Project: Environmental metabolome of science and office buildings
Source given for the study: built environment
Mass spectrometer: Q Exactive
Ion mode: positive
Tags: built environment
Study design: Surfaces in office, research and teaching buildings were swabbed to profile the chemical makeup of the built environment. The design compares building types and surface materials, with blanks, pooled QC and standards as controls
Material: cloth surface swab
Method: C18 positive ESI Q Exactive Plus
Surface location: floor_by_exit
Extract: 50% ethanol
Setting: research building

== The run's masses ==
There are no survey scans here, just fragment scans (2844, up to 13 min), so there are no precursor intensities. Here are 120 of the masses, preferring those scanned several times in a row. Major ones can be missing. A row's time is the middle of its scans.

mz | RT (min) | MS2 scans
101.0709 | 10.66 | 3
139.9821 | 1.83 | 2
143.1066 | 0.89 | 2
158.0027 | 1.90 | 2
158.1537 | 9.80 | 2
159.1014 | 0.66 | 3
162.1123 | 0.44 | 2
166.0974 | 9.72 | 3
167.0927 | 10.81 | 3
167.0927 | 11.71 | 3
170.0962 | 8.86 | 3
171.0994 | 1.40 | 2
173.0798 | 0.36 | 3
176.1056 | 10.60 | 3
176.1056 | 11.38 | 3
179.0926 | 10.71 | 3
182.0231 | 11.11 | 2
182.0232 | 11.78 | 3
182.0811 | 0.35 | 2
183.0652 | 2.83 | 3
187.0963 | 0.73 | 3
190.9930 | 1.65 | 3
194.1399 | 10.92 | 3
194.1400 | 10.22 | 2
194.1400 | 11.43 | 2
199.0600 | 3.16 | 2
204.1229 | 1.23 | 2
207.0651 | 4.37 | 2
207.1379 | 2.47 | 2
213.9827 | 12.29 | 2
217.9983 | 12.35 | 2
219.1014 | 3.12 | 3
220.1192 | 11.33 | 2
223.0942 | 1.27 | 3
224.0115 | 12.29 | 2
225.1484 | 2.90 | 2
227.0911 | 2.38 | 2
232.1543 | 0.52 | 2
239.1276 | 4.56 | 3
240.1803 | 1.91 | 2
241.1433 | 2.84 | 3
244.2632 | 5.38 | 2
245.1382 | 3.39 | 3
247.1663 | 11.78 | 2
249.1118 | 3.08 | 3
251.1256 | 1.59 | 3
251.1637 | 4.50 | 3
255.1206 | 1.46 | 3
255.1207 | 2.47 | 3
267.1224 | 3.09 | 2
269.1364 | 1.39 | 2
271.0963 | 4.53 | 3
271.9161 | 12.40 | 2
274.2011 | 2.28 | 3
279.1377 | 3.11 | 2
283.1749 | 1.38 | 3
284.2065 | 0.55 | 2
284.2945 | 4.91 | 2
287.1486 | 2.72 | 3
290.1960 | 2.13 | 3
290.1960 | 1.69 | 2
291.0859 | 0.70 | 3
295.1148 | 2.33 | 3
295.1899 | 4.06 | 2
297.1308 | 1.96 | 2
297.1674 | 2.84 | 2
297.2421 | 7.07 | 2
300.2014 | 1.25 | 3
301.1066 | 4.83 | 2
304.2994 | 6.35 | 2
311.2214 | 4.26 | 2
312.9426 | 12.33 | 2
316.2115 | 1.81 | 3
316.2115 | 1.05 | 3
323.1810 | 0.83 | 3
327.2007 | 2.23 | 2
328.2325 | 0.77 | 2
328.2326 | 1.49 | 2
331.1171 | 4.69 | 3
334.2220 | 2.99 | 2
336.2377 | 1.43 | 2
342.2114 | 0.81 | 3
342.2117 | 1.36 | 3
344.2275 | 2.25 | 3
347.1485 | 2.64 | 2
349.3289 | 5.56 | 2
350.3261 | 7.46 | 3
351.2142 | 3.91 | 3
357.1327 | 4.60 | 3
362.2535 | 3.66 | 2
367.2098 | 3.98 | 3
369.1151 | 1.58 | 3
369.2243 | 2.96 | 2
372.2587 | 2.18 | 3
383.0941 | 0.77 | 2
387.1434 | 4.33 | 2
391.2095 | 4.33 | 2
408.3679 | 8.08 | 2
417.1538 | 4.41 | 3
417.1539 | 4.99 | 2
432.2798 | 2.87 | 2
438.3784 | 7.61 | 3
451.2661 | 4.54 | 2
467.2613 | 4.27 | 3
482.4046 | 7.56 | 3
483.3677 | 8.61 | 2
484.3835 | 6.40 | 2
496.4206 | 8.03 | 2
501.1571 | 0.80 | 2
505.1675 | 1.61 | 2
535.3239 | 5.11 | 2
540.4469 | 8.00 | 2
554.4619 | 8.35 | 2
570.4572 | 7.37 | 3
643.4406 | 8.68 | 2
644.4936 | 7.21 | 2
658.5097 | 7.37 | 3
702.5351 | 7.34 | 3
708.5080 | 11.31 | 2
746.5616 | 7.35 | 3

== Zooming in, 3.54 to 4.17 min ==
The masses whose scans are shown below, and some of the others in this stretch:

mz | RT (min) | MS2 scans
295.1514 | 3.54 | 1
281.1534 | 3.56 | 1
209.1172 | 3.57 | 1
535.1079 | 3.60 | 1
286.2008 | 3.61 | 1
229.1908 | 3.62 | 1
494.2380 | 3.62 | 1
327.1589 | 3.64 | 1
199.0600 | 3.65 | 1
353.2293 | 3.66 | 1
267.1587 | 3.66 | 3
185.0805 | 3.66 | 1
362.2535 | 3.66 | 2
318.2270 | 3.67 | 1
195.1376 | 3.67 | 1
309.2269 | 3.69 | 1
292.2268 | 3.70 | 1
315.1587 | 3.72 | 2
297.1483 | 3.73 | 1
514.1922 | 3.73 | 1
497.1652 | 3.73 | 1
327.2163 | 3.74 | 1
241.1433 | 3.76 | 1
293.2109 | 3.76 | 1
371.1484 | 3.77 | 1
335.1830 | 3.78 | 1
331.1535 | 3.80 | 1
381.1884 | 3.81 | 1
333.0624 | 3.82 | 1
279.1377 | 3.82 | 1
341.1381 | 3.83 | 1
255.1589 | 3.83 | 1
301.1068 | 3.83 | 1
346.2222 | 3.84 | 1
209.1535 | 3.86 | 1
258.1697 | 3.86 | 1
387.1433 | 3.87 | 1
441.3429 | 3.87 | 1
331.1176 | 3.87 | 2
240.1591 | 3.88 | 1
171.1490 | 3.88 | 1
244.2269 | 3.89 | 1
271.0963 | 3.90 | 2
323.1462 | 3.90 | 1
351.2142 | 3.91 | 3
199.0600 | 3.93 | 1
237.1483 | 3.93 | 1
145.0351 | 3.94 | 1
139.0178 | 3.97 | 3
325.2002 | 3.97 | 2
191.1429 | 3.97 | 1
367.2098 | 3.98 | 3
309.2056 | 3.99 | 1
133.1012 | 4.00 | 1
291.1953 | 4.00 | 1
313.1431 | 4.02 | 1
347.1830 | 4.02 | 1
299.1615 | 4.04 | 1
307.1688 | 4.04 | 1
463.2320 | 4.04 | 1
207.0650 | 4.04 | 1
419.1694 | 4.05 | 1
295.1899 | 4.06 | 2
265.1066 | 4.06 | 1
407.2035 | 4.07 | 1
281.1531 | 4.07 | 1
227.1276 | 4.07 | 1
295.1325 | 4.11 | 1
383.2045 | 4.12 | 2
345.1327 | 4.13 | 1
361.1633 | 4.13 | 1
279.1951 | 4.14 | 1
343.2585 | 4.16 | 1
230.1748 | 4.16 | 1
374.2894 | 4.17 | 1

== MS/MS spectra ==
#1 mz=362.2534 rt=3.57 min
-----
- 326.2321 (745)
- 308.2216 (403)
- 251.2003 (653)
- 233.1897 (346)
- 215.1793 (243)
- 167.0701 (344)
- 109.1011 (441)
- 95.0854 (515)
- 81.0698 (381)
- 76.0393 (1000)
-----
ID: Likely formula C18H35NO6 ([M+H]+, ion C18H36NO6+). Confidence 0.98. Class: Carboxylic acids and derivatives.
Assigned peaks:
  326.2321 C18H32NO4+ loss of 2 H2O
  308.2216 C18H30NO3+ loss of 3 H2O
  251.2003 C16H27O2+
  233.1897 C16H25O+
  215.1793 C16H23+
  167.0701 C9H11O3+
  109.1011 C8H13+
  95.0854 C7H11+
  81.0698 C6H9+
  76.0393 C2H6NO2+
Possible structures for C18H35NO6 [M+H]+ (probability):
  O=C(O)CNC(=O)CCCCCCCC(O)C(O)CCCCCCO (in silico) 16%
  not listed 84%

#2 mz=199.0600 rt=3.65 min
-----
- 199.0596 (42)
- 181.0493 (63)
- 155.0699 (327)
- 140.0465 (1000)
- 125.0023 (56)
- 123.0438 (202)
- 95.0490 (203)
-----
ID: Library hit: Syringic acid; C9H10O5; [M+H]+; COc1cc(C(=O)O)cc(OC)c1O.
Assigned peaks:
  199.0596 C9H11O5+ precursor
  181.0493 C9H9O4+ loss of H2O
  155.0699 C8H11O3+ loss of CO2
  140.0465 C7H8O3+•
  123.0438 C7H7O2+ loss of C2H4O3
  95.0490 C6H7O+ loss of C3H4O4

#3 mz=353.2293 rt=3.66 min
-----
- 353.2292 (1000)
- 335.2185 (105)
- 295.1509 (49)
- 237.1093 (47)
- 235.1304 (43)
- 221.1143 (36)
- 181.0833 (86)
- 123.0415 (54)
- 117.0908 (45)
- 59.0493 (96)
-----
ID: Ion formula C18H34NaO5+; adduct and structure open. A better scan would help confirm this. Confidence 0.93.
Assigned peaks:
  353.2292 C18H34NaO5+ precursor
  335.2185 C18H32NaO4+ loss of H2O
  295.1509 C14H24NaO5+ loss of C4H10
  237.1093 C11H18NaO4+ loss of C7H16O
  235.1304 C12H20NaO3+ loss of C6H14O2
  221.1143 C11H18NaO3+ loss of C7H16O2
  181.0833 C8H14NaO3+ loss of C10H20O2
  123.0415 C5H8NaO2+
  117.0908 C6H13O2+
  59.0493 C3H7O+

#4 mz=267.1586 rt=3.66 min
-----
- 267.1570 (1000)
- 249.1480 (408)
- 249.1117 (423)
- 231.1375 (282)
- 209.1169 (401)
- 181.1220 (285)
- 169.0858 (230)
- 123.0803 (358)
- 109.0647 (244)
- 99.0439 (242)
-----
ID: Precursor loses H2O to 249.1480, 2 H2O to 231.1375. Low-mass fragments fit 169.0858 C9H13O3+, 123.0803 C8H11O+, 109.0647 C7H9O+, 99.0439 C5H7O2+. Formula: undetermined. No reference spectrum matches.

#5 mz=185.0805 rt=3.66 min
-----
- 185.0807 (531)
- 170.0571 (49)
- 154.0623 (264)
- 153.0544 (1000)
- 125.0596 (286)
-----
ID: Level 2: 3,4,5-Trimethoxyphenol | C9H12O4 | [M+H]+ | COc1cc(O)cc(OC)c1OC. Compound class: Phenols.
Assigned peaks:
  185.0807 C9H13O4+ precursor
  154.0623 C8H10O3+•
  153.0544 C8H9O3+ loss of CH4O
  125.0596 C7H9O2+ loss of C2H4O2

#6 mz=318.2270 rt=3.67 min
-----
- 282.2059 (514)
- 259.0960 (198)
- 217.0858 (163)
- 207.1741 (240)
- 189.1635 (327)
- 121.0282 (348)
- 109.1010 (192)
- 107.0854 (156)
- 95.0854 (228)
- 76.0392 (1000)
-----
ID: Likely formula C16H31NO5 ([M+H]+, ion C16H32NO5+). Confidence 0.84. Class: Carboxylic acids and derivatives.
Assigned peaks:
  282.2059 C16H28NO3+ loss of 2 H2O
  207.1741 C14H23O+
  189.1635 C14H21+
  121.0282 C7H5O2+
  109.1010 C8H13+
  107.0854 C8H11+
  95.0854 C7H11+
  76.0392 C2H6NO2+

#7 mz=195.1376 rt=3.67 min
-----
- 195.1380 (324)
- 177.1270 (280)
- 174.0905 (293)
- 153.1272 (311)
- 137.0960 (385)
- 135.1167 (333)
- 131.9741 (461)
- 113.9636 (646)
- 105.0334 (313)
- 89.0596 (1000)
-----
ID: Likely formula C12H18O2 ([M+H]+, ion C12H19O2+). Confidence 0.89.
Assigned peaks:
  195.1380 C12H19O2+ precursor
  177.1270 C12H17O+ loss of H2O
  153.1272 C10H17O+ loss of C2H2O
  137.0960 C9H13O+ loss of C3H6O
  135.1167 C10H15+ loss of C2H4O2
  105.0334 C7H5O+

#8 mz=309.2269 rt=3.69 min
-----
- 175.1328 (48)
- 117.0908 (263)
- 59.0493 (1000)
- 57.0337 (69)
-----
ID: Ion formula C15H33O6+; adduct and structure open. Confidence 1.00. Class: Organooxygen compounds.
Assigned peaks:
  175.1328 C9H19O3+ loss of C6H14O3
  117.0908 C6H13O2+ loss of C9H20O4
  59.0493 C3H7O+
  57.0337 C3H5O+

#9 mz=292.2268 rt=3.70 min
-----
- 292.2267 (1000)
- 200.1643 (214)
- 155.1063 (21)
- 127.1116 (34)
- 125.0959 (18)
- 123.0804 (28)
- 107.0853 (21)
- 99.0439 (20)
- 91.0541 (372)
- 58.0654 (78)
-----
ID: Ion formula C18H30NO2+; adduct and structure open. Confidence 1.00.
Assigned peaks:
  292.2267 C18H30NO2+ precursor
  200.1643 C11H22NO2+ loss of C7H8
  155.1063 C9H15O2+ loss of C9H15N
  127.1116 C8H15O+ loss of C10H15NO
  125.0959 C8H13O+ loss of C10H17NO
  123.0804 C8H11O+ loss of C10H19NO
  107.0853 C8H11+ loss of C10H19NO2
  99.0439 C5H7O2+ loss of C13H23N
  91.0541 C7H7+
  58.0654 C3H8N+

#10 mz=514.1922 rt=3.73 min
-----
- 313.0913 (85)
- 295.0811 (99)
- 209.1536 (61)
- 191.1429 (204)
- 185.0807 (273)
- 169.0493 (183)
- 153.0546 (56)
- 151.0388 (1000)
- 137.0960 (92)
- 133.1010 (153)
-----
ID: [M+NH4]+ of C23H28O12; a weak lead is COc1cc(C(=O)OCC2OC(Oc3cc(OC)c(OC)c(OC)c3)C(O)C(O)C2O)ccc1O or something close to it. Confidence 0.51. Class: Tannins.
Assigned peaks:
  313.0913 C14H17O8+
  295.0811 C14H15O7+
  209.1536 C13H21O2+
  191.1429 C13H19O+
  185.0807 C9H13O4+
  169.0493 C8H9O4+
  153.0546 C8H9O3+
  151.0388 C8H7O3+
  137.0960 C9H13O+
  133.1010 C10H13+
Possible structures for C23H28O12 [M+NH4]+ (probability):
  COc1cc(C(=O)OCC2OC(Oc3cc(OC)c(OC)c(OC)c3)C(O)C(O)C2O)ccc1O 11%
  not listed 89%

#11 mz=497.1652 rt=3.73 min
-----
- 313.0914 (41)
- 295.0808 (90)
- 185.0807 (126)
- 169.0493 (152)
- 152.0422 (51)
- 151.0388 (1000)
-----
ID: Elutes with scan 10, and together they fit one molecule, C23H28O12, as [M+NH4]+ there and [M+H]+ here. So this ion is probably C23H29O12+.
Assigned peaks:
  313.0914 C14H17O8+ loss of C9H12O4
  295.0808 C14H15O7+
  185.0807 C9H13O4+
  169.0493 C8H9O4+
  151.0388 C8H7O3+

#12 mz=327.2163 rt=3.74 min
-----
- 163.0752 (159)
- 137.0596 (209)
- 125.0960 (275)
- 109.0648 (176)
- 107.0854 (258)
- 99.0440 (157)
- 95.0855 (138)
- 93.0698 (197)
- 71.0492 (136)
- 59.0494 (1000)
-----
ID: Likely formula C18H30O5 ([M+H]+, ion C18H31O5+). Confidence 0.84.
Assigned peaks:
  163.0752 C10H11O2+
  137.0596 C8H9O2+ loss of C10H22O3
  125.0960 C8H13O+
  109.0648 C7H9O+
  107.0854 C8H11+
  99.0440 C5H7O2+
  95.0855 C7H11+
  93.0698 C7H9+
  71.0492 C4H7O+
  59.0494 C3H7O+

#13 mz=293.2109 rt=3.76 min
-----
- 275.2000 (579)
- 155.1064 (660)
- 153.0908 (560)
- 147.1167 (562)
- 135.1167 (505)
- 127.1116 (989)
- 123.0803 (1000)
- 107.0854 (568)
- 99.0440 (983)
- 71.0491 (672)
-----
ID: Ion formula C18H29O3+; adduct and structure open. Confidence 1.00.
Assigned peaks:
  275.2000 C18H27O2+ loss of H2O
  155.1064 C9H15O2+ loss of C9H14O
  153.0908 C9H13O2+ loss of C9H16O
  147.1167 C11H15+ loss of C7H14O3
  135.1167 C10H15+ loss of C8H14O3
  127.1116 C8H15O+ loss of C10H14O2
  123.0803 C8H11O+ loss of C10H18O2
  107.0854 C8H11+ loss of C10H18O3
  99.0440 C5H7O2+ loss of C13H22O
  71.0491 C4H7O+

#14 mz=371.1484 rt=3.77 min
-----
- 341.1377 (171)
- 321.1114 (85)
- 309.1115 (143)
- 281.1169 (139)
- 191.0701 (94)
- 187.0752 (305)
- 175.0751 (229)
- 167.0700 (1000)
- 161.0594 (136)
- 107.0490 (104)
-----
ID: Best ion formula, uncertain: C21H23O6+. Confidence 0.88.
Assigned peaks:
  341.1377 C20H21O5+ loss of CH2O
  321.1114 C20H17O4+
  309.1115 C19H17O4+ loss of C2H6O2
  281.1169 C18H17O3+ loss of C3H6O3
  191.0701 C11H11O3+ loss of C10H12O3
  187.0752 C12H11O2+ loss of C9H12O4
  175.0751 C11H11O2+ loss of C10H12O4
  167.0700 C9H11O3+
  161.0594 C10H9O2+
  107.0490 C7H7O+

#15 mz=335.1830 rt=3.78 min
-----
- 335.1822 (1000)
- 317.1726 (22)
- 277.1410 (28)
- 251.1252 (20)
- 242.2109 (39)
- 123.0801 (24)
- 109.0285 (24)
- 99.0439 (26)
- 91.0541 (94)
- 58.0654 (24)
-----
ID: Likely formula C17H28O5 ([M+Na]+, ion C17H28NaO5+). Confidence 0.78.
Assigned peaks:
  335.1822 C17H28NaO5+ precursor
  317.1726 C17H26NaO4+ loss of H2O
  277.1410 C14H22NaO4+ loss of C3H6O
  251.1252 C12H20NaO4+ loss of C5H8O
  123.0801 C8H11O+
  109.0285 C6H5O2+
  99.0439 C5H7O2+
  91.0541 C7H7+

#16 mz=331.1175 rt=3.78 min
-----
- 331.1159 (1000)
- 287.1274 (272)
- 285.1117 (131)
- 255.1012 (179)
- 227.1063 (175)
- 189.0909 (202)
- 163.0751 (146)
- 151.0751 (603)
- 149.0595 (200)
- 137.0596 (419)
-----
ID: Ion formula C18H19O6+; adduct and structure open. Confidence 0.98.
Assigned peaks:
  331.1159 C18H19O6+ precursor
  287.1274 C17H19O4+ loss of CO2
  285.1117 C17H17O4+ loss of CH2O2
  255.1012 C16H15O3+ loss of C2H4O3
  227.1063 C15H15O2+ loss of C3H4O4
  189.0909 C12H13O2+ loss of C6H6O4
  163.0751 C10H11O2+ loss of C8H8O4
  151.0751 C9H11O2+ loss of C9H8O4
  149.0595 C9H9O2+ loss of C9H10O4
  137.0596 C8H9O2+ loss of C10H10O4

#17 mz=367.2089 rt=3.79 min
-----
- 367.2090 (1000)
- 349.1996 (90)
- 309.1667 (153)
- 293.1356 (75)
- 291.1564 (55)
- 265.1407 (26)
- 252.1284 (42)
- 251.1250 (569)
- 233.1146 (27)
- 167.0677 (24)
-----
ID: Likely formula C18H32O6 ([M+Na]+, ion C18H32NaO6+). Confidence 0.86.
Assigned peaks:
  367.2090 C18H32NaO6+ precursor
  309.1667 C15H26NaO5+ loss of C3H6O
  293.1356 C14H22NaO5+ loss of C4H10O
  291.1564 C15H24NaO4+ loss of C3H8O2
  265.1407 C13H22NaO4+ loss of C5H10O2
  251.1250 C12H20NaO4+ loss of C6H12O2
  233.1146 C12H18NaO3+ loss of C6H14O3
  167.0677 C7H12NaO3+

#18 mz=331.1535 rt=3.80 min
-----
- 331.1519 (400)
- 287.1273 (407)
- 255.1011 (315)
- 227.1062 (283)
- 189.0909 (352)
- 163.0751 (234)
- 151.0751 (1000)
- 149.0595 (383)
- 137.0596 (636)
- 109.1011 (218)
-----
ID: Ion formula C19H23O5+; adduct and structure open. Confidence 1.00.
Assigned peaks:
  331.1519 C19H23O5+ precursor
  287.1273 C17H19O4+ loss of C2H4O
  255.1011 C16H15O3+ loss of C3H8O2
  227.1062 C15H15O2+ loss of C4H8O3
  189.0909 C12H13O2+ loss of C7H10O3
  163.0751 C10H11O2+ loss of C9H12O3
  151.0751 C9H11O2+ loss of C10H12O3
  149.0595 C9H9O2+ loss of C10H14O3
  137.0596 C8H9O2+ loss of C11H14O3
  109.1011 C8H13+

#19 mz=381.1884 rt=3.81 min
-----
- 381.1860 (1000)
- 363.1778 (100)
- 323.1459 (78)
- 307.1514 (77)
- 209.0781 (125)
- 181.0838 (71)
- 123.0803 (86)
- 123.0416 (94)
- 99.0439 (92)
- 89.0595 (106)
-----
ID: Best ion formula, uncertain: C18H30NaO7+. Confidence 0.61.
Assigned peaks:
  381.1860 C18H30NaO7+ precursor
  363.1778 C18H28NaO6+ loss of H2O
  323.1459 C15H24NaO6+ loss of C3H6O
  307.1514 C15H24NaO5+ loss of C3H6O2
  209.0781 C9H14NaO4+ loss of C9H16O3
  181.0838 C8H14NaO3+
  123.0803 C8H11O+
  123.0416 C5H8NaO2+
  99.0439 C5H7O2+
  89.0595 C4H9O2+

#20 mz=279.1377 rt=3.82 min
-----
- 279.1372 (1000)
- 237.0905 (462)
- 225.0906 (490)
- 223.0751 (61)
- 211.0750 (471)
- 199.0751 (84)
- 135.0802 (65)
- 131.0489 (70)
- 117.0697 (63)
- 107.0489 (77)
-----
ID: Ion formula C19H19O2+; adduct and structure open. Confidence 0.99.
Assigned peaks:
  279.1372 C19H19O2+ precursor
  237.0905 C16H13O2+ loss of C3H6
  225.0906 C15H13O2+ loss of C4H6
  223.0751 C15H11O2+ loss of C4H8
  211.0750 C14H11O2+ loss of C5H8
  199.0751 C13H11O2+ loss of C6H8
  135.0802 C9H11O+ loss of C10H8O
  131.0489 C9H7O+ loss of C10H12O
  117.0697 C9H9+ loss of C10H10O2
  107.0489 C7H7O+ loss of C12H12O

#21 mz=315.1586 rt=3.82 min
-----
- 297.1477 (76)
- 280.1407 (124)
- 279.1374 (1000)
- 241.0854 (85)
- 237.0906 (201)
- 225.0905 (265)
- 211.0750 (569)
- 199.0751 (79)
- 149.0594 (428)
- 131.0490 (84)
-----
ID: Ion formula C19H23O4+; adduct and structure open. Confidence 1.00.
Assigned peaks:
  297.1477 C19H21O3+ loss of H2O
  279.1374 C19H19O2+ loss of 2 H2O
  241.0854 C15H13O3+ loss of C4H10O
  237.0906 C16H13O2+
  225.0905 C15H13O2+ loss of C4H10O2
  211.0750 C14H11O2+ loss of C5H12O2
  199.0751 C13H11O2+ loss of C6H12O2
  149.0594 C9H9O2+ loss of C10H14O2
  131.0490 C9H7O+ loss of C10H16O3

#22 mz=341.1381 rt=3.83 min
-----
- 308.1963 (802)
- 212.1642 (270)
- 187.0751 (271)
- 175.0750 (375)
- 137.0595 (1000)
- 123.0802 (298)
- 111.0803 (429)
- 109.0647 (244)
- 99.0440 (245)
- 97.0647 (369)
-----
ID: Ion formula C20H21O5+; adduct and structure open. Confidence 0.98.
Assigned peaks:
  187.0751 C12H11O2+ loss of C8H10O3
  175.0750 C11H11O2+ loss of C9H10O3
  137.0595 C8H9O2+
  123.0802 C8H11O+
  111.0803 C7H11O+
  109.0647 C7H9O+
  99.0440 C5H7O2+
  97.0647 C6H9O+
Possible structures for C20H22O6 [M+H-H2O]+ (probability):
  Dehydrodiconiferyl alcohol, COc1cc(C2Oc3c(OC)cc(C=CCO)cc3C2CO)ccc1O 15%
  pinoresinol, COc1cc(C2OCC3C(c4ccc(O)c(OC)c4)OCC23)ccc1O 11%
  not listed 74%

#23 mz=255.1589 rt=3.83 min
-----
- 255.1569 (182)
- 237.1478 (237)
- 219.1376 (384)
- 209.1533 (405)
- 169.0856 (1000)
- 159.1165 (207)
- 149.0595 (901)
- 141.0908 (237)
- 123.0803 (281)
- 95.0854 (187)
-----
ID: Ion formula C14H23O4+; adduct and structure open. Confidence 0.99.
Assigned peaks:
  255.1569 C14H23O4+ precursor
  237.1478 C14H21O3+ loss of H2O
  219.1376 C14H19O2+ loss of 2 H2O
  209.1533 C13H21O2+ loss of CH2O2
  169.0856 C9H13O3+ loss of C5H10O
  159.1165 C12H15+
  141.0908 C8H13O2+ loss of C6H10O2
  123.0803 C8H11O+ loss of C6H12O3
  95.0854 C7H11+ loss of C7H12O4

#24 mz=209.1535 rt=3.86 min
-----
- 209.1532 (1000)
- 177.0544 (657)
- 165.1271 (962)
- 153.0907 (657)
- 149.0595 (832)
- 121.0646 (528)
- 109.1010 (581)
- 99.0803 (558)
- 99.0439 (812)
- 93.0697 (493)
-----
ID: Likely formula C13H20O2 ([M+H]+, ion C13H21O2+). Confidence 0.81.
Assigned peaks:
  209.1532 C13H21O2+ precursor
  165.1271 C11H17O+ loss of C2H4O
  153.0907 C9H13O2+ loss of C4H8
  121.0646 C8H9O+ loss of C5H12O
  109.1010 C8H13+ loss of C5H8O2
  99.0803 C6H11O+ loss of C7H10O
  99.0439 C5H7O2+ loss of C8H14
  93.0697 C7H9+ loss of C6H12O2

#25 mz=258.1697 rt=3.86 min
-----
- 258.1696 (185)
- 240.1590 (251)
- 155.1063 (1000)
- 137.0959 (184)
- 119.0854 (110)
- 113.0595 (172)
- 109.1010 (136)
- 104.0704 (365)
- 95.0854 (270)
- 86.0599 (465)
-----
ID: Ion formula C13H24NO4+; adduct and structure open. Confidence 1.00.
Assigned peaks:
  258.1696 C13H24NO4+ precursor
  240.1590 C13H22NO3+ loss of H2O
  155.1063 C9H15O2+ loss of C4H9NO2
  137.0959 C9H13O+ loss of C4H11NO3
  119.0854 C9H11+
  113.0595 C6H9O2+ loss of C7H15NO2
  109.1010 C8H13+ loss of C5H11NO4
  104.0704 C4H10NO2+ loss of C9H14O2
  95.0854 C7H11+ loss of C6H13NO4
  86.0599 C4H8NO+ loss of C9H16O3

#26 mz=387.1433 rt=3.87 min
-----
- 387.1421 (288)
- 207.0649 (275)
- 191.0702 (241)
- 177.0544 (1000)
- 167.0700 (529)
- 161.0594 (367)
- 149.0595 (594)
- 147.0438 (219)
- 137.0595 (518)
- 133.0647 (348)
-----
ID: Ion formula C21H23O7+; adduct and structure open. Confidence 0.99.
Assigned peaks:
  387.1421 C21H23O7+ precursor
  207.0649 C11H11O4+ loss of C10H12O3
  191.0702 C11H11O3+ loss of C10H12O4
  177.0544 C10H9O3+
  167.0700 C9H11O3+
  161.0594 C10H9O2+
  149.0595 C9H9O2+
  147.0438 C9H7O2+
  137.0595 C8H9O2+
  133.0647 C9H9O+

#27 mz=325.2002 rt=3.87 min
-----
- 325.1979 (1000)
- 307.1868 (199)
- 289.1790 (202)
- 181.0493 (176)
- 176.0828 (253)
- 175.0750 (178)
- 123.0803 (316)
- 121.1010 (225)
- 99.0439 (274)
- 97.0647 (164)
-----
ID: Precursor loses 2 H2O to 289.1790. Candidate ion formulas, none certain: C18H29O5+ 0.89. Assuming C18H29O5+: assigned product ions: 289.1790 C18H25O3+, 181.0493 C9H9O4+, 175.0750 C11H11O2+, 123.0803 C8H11O+, 121.1010 C9H13+, 99.0439 C5H7O2+, 97.0647 C6H9O+. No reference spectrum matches.

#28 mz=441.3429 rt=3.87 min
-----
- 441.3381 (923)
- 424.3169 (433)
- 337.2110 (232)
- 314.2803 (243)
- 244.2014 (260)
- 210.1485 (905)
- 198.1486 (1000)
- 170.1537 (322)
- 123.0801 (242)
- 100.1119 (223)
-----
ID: Precursor loses NH3 to 424.3169. Low-mass fragments fit 170.1537 C10H20NO+, 123.0801 C8H11O+, 100.1119 C6H14N+. Formula: undetermined. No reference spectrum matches.

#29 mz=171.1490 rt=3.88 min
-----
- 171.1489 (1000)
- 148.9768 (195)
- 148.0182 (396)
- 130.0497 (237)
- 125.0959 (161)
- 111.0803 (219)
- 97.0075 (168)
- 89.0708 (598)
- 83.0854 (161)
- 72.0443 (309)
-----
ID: Likely formula C9H18N2O ([M+H]+, ion C9H19N2O+). Confidence 0.85.
Assigned peaks:
  171.1489 C9H19N2O+ precursor
  125.0959 C8H13O+ loss of CH6N2
  111.0803 C7H11O+ loss of C2H8N2
  89.0708 C3H9N2O+ loss of C6H10
  83.0854 C6H11+ loss of C3H8N2O
  72.0443 C3H6NO+ loss of C6H13N
Possible structures for C9H18N2O [M+H]+ (probability):
  3-Cyclohexyl-1,1-dimethylurea, CN(C)C(=O)NC1CCCCC1 13%
  not listed 87%

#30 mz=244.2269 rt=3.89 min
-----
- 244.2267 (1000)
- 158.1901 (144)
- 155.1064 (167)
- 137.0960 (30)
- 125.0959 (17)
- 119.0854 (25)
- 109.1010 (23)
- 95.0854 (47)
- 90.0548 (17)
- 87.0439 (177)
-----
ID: Ion formula C14H30NO2+; adduct and structure open. Confidence 1.00.
Assigned peaks:
  244.2267 C14H30NO2+ precursor
  158.1901 C10H24N+ loss of C4H6O2
  125.0959 C8H13O+
  119.0854 C9H11+
  109.1010 C8H13+
  95.0854 C7H11+
  90.0548 C3H8NO2+ loss of C11H22
  87.0439 C4H7O2+ loss of C10H23N

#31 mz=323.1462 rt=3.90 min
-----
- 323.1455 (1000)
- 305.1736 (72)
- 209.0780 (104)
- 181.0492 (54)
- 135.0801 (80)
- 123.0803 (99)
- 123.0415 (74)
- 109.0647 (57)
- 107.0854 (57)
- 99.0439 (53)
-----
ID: Best ion formula, uncertain: C15H24NaO6+. Confidence 0.86.
Assigned peaks:
  323.1455 C15H24NaO6+ precursor
  209.0780 C9H14NaO4+ loss of C6H10O2
  181.0492 C9H9O4+
  135.0801 C9H11O+ loss of C6H13NaO5
  123.0803 C8H11O+
  123.0415 C5H8NaO2+
  109.0647 C7H9O+
  107.0854 C8H11+
  99.0439 C5H7O2+

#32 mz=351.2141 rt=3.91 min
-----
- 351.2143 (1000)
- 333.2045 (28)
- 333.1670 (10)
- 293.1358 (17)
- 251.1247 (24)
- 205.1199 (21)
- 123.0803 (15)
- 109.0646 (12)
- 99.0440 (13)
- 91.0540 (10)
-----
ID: Best ion formula, uncertain: C18H32NaO5+. Confidence 0.59.
Assigned peaks:
  351.2143 C18H32NaO5+ precursor
  293.1358 C14H22NaO5+ loss of C4H10
  251.1247 C12H20NaO4+ loss of C6H12O
  205.1199 C11H18NaO2+ loss of C7H14O3
  123.0803 C8H11O+
  109.0646 C7H9O+
  99.0440 C5H7O2+
  91.0540 C7H7+

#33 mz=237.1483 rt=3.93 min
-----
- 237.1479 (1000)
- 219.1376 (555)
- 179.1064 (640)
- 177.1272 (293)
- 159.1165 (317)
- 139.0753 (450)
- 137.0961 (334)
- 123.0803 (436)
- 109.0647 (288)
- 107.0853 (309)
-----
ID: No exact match. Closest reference: Dihydroartemisinin, CC1CCC2C(C)C(O)OC3OC4(C)CCC1C32OO4 ([M+H-2H2O]+ 249.1485), shifted by -12.0000 (-C). That gives C14H21O3+. The link is tentative.
Assigned peaks:
  237.1479 C14H21O3+ precursor
  219.1376 C14H19O2+ loss of H2O
  179.1064 C11H15O2+ loss of C3H6O
  177.1272 C12H17O+ loss of C2H4O2
  159.1165 C12H15+ loss of C2H6O3
  139.0753 C8H11O2+ loss of C6H10O
  137.0961 C9H13O+ loss of C5H8O2
  123.0803 C8H11O+ loss of C6H10O2
  109.0647 C7H9O+ loss of C7H12O2
  107.0853 C8H11+ loss of C6H10O3

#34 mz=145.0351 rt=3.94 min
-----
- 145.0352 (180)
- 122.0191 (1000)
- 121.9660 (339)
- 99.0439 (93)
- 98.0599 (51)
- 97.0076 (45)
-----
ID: Low-mass fragments fit 99.0439 C5H7O2+. Formula: undetermined. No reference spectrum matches.

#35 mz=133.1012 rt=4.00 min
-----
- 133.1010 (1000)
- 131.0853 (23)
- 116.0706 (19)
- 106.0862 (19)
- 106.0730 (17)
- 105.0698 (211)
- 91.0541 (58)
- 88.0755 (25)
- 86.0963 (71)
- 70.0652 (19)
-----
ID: Precursor loses C2H4 to 105.0698, C3H6 to 91.0541. Low-mass fragments fit 131.0853 C10H11+, 105.0698 C8H9+, 91.0541 C7H7+. Commonly read as 91.0541 (benzyl or tropylium), though other structures fit. Formula: undetermined. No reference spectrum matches.

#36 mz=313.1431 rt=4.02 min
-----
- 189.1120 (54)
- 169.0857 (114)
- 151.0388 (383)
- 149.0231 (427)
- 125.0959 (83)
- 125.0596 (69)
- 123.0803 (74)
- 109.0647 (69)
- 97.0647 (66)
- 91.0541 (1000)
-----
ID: [M+H]+ of C19H20O4; a weak lead is Benzyl butyl phthalate, CCCCOC(=O)c1ccccc1C(=O)OCc1ccccc1 or something close to it. Confidence 0.62. Class: Benzene and substituted derivatives.
Assigned peaks:
  169.0857 C9H13O3+ loss of C10H8O
  151.0388 C8H7O3+ loss of C11H14O
  149.0231 C8H5O3+ loss of C11H16O
  125.0959 C8H13O+ loss of C11H8O3
  125.0596 C7H9O2+ loss of C12H12O2
  123.0803 C8H11O+ loss of C11H10O3
  109.0647 C7H9O+
  97.0647 C6H9O+
  91.0541 C7H7+

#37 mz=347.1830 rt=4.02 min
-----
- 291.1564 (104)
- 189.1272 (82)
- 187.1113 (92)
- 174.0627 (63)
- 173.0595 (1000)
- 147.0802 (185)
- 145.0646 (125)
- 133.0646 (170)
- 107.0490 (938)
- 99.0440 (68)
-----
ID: Likely formula C18H28O5 ([M+Na]+, ion C18H28NaO5+). Another ion of the same compound would help confirm this. Confidence 0.71.
Assigned peaks:
  291.1564 C15H24NaO4+ loss of C3H4O
  189.1272 C13H17O+ loss of C5H11NaO4
  187.1113 C13H15O+
  173.0595 C11H9O2+
  147.0802 C10H11O+
  145.0646 C10H9O+
  133.0646 C9H9O+
  107.0490 C7H7O+
  99.0440 C5H7O2+

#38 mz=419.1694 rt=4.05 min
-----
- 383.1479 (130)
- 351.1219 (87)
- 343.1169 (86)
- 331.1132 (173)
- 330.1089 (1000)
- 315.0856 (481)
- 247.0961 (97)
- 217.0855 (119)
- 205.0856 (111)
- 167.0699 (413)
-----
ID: [M+H]+ of C22H26O8; probably syringaresinol, COc1cc(C2OCC3C(c4cc(OC)c(O)c(OC)c4)OCC23)cc(OC)c1O or a near isomer. Confidence 0.80.
Assigned peaks:
  383.1479 C22H23O6+ loss of 2 H2O
  351.1219 C21H19O5+
  343.1169 C19H19O6+ loss of C3H8O2
  330.1089 C18H18O6+•
  315.0856 C17H15O6+ loss of C5H12O2
  247.0961 C14H15O4+ loss of C8H12O4
  217.0855 C13H13O3+
  205.0856 C12H13O3+
  167.0699 C9H11O3+
Possible structures for C22H26O8 [M+H]+ (probability):
  syringaresinol, COc1cc(C2OCC3C(c4cc(OC)c(O)c(OC)c4)OCC23)cc(OC)c1O 34%
  not listed 66%

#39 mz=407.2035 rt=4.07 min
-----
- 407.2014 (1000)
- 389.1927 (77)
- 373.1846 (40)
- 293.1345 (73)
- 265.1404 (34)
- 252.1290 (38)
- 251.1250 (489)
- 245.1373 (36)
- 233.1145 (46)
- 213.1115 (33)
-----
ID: Likely formula C20H32O7 ([M+Na]+, ion C20H32NaO7+). A better scan would help confirm this. Confidence 0.85.
Assigned peaks:
  407.2014 C20H32NaO7+ precursor
  389.1927 C20H30NaO6+ loss of H2O
  265.1404 C13H22NaO4+ loss of C7H10O3
  251.1250 C12H20NaO4+ loss of C8H12O3
  245.1373 C12H21O5+ loss of C8H11NaO2
  233.1145 C12H18NaO3+ loss of C8H14O4
  213.1115 C11H17O4+ loss of C9H15NaO3

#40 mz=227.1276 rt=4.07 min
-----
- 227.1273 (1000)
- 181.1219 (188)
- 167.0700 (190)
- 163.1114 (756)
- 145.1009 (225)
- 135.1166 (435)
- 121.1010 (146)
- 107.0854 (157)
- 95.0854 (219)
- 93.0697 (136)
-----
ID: Likely formula C12H18O4 ([M+H]+, ion C12H19O4+). Confidence 0.84.
Assigned peaks:
  227.1273 C12H19O4+ precursor
  181.1219 C11H17O2+ loss of CH2O2
  167.0700 C9H11O3+ loss of C3H8O
  163.1114 C11H15O+ loss of CH2O2 + H2O
  145.1009 C11H13+
  135.1166 C10H15+ loss of C2H4O4
  121.1010 C9H13+ loss of C3H6O4
  107.0854 C8H11+ loss of C4H8O4
  95.0854 C7H11+ loss of C5H8O4
  93.0697 C7H9+ loss of C5H10O4

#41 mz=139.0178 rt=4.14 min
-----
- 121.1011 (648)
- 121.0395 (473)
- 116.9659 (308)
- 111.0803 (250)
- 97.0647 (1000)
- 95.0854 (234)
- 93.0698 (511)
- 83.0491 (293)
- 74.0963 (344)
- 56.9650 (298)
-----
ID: Formula: undetermined. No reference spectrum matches.

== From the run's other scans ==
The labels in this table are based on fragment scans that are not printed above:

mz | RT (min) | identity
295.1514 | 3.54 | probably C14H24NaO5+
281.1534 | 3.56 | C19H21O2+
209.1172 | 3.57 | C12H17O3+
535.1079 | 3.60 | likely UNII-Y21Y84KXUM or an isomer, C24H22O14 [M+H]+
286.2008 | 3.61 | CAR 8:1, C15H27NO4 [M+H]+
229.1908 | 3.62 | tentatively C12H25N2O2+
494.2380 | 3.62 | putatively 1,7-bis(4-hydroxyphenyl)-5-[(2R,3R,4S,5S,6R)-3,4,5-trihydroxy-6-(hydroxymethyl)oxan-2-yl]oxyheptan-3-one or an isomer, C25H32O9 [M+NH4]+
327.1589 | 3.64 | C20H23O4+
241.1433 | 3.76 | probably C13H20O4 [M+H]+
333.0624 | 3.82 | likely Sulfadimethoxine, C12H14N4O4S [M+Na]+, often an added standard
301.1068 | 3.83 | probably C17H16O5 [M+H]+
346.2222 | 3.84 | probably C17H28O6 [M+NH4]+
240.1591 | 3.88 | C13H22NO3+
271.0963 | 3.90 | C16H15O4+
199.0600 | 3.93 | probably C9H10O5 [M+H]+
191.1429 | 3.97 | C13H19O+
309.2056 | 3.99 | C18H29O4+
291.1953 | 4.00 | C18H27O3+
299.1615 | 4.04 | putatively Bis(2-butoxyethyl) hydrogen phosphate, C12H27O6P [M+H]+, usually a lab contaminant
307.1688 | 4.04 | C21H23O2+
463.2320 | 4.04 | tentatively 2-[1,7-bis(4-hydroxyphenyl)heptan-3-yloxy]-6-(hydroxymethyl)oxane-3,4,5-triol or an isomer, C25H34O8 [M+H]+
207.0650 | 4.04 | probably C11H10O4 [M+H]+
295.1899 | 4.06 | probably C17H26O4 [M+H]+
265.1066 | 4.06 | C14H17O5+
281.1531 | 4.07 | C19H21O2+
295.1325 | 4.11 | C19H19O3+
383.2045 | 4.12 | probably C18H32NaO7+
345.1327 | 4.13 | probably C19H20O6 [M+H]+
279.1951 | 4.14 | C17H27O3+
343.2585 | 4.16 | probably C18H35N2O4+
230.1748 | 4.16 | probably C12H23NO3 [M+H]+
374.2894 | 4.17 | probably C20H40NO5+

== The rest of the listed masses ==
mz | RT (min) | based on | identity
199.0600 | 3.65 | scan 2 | putatively Syringic acid, C9H10O5 [M+H]+
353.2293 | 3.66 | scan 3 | probably C18H34NaO5+
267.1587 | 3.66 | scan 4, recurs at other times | unknown (perhaps background, or a peak's tail)
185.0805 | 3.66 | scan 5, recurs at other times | putatively 3,4,5-Trimethoxyphenol, C9H12O4 [M+H]+ (perhaps background, or a peak's tail)
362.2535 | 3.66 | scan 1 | probably C18H35NO6 [M+H]+
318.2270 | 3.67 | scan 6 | probably C16H31NO5 [M+H]+
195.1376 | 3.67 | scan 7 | probably C12H18O2 [M+H]+
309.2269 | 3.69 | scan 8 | C15H33O6+
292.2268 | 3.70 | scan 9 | C18H30NO2+
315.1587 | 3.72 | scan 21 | C19H23O4+
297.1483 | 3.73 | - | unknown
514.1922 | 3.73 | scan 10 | tentatively COc1cc(C(=O)OCC2OC(Oc3cc(OC)c(OC)c(OC)c3)C(O)C(O)C2O)ccc1O or an isomer, C23H28O12 [M+NH4]+
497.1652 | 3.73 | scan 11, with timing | probably [M+H]+ of the molecule that gives 514.1922 (C23H28O12)
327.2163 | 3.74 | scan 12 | probably C18H30O5 [M+H]+
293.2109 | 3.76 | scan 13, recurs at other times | C18H29O3+ (perhaps background, or a peak's tail)
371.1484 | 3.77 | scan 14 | tentatively C21H23O6+
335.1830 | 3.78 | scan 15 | probably C17H28O5 [M+Na]+
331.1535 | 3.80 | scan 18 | C19H23O5+
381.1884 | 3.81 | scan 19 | tentatively C18H30NaO7+
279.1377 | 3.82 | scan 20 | C19H19O2+
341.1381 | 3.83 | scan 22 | C20H21O5+
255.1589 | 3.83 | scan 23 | C14H23O4+
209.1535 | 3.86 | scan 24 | probably C13H20O2 [M+H]+
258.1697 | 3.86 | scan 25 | C13H24NO4+
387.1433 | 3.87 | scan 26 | C21H23O7+
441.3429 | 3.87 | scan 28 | unknown
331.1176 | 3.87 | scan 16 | C18H19O6+
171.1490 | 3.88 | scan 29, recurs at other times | probably C9H18N2O [M+H]+ (perhaps background, or a peak's tail)
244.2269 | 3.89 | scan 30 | C14H30NO2+
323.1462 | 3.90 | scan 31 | tentatively C15H24NaO6+
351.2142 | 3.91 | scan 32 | tentatively C18H32NaO5+
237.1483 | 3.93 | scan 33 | C14H21O3+
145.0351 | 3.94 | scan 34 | unknown
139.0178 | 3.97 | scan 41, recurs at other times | unknown (perhaps background, or a peak's tail)
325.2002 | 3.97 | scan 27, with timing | probably [M+H]+ of the molecule that gives 347.1830 (C18H28O5)
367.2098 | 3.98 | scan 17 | probably C18H32O6 [M+Na]+
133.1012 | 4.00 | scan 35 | unknown
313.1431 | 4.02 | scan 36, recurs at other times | tentatively Benzyl butyl phthalate or an isomer, C19H20O4 [M+H]+, usually a lab contaminant (perhaps background, or a peak's tail)
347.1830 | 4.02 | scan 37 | probably C18H28O5 [M+Na]+
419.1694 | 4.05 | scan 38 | likely syringaresinol or an isomer, C22H26O8 [M+H]+
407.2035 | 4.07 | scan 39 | probably C20H32O7 [M+Na]+
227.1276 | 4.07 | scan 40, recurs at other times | probably C12H18O4 [M+H]+ (perhaps background, or a peak's tail)
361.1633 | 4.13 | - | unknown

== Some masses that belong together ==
- At 3.73 min, 2 masses probably come from one molecule, tentatively COc1cc(C(=O)OCC2OC(Oc3cc(OC)c(OC)c(OC)c3)C(O)C(O)C2O)ccc1O or an isomer (C23H28O12): 514.1922 [M+NH4]+ and 497.1652 [M+H]+.
- At 4.02 min, 2 masses probably come from one molecule, C18H28O5: 347.1830 [M+Na]+ and 325.2002 [M+H]+.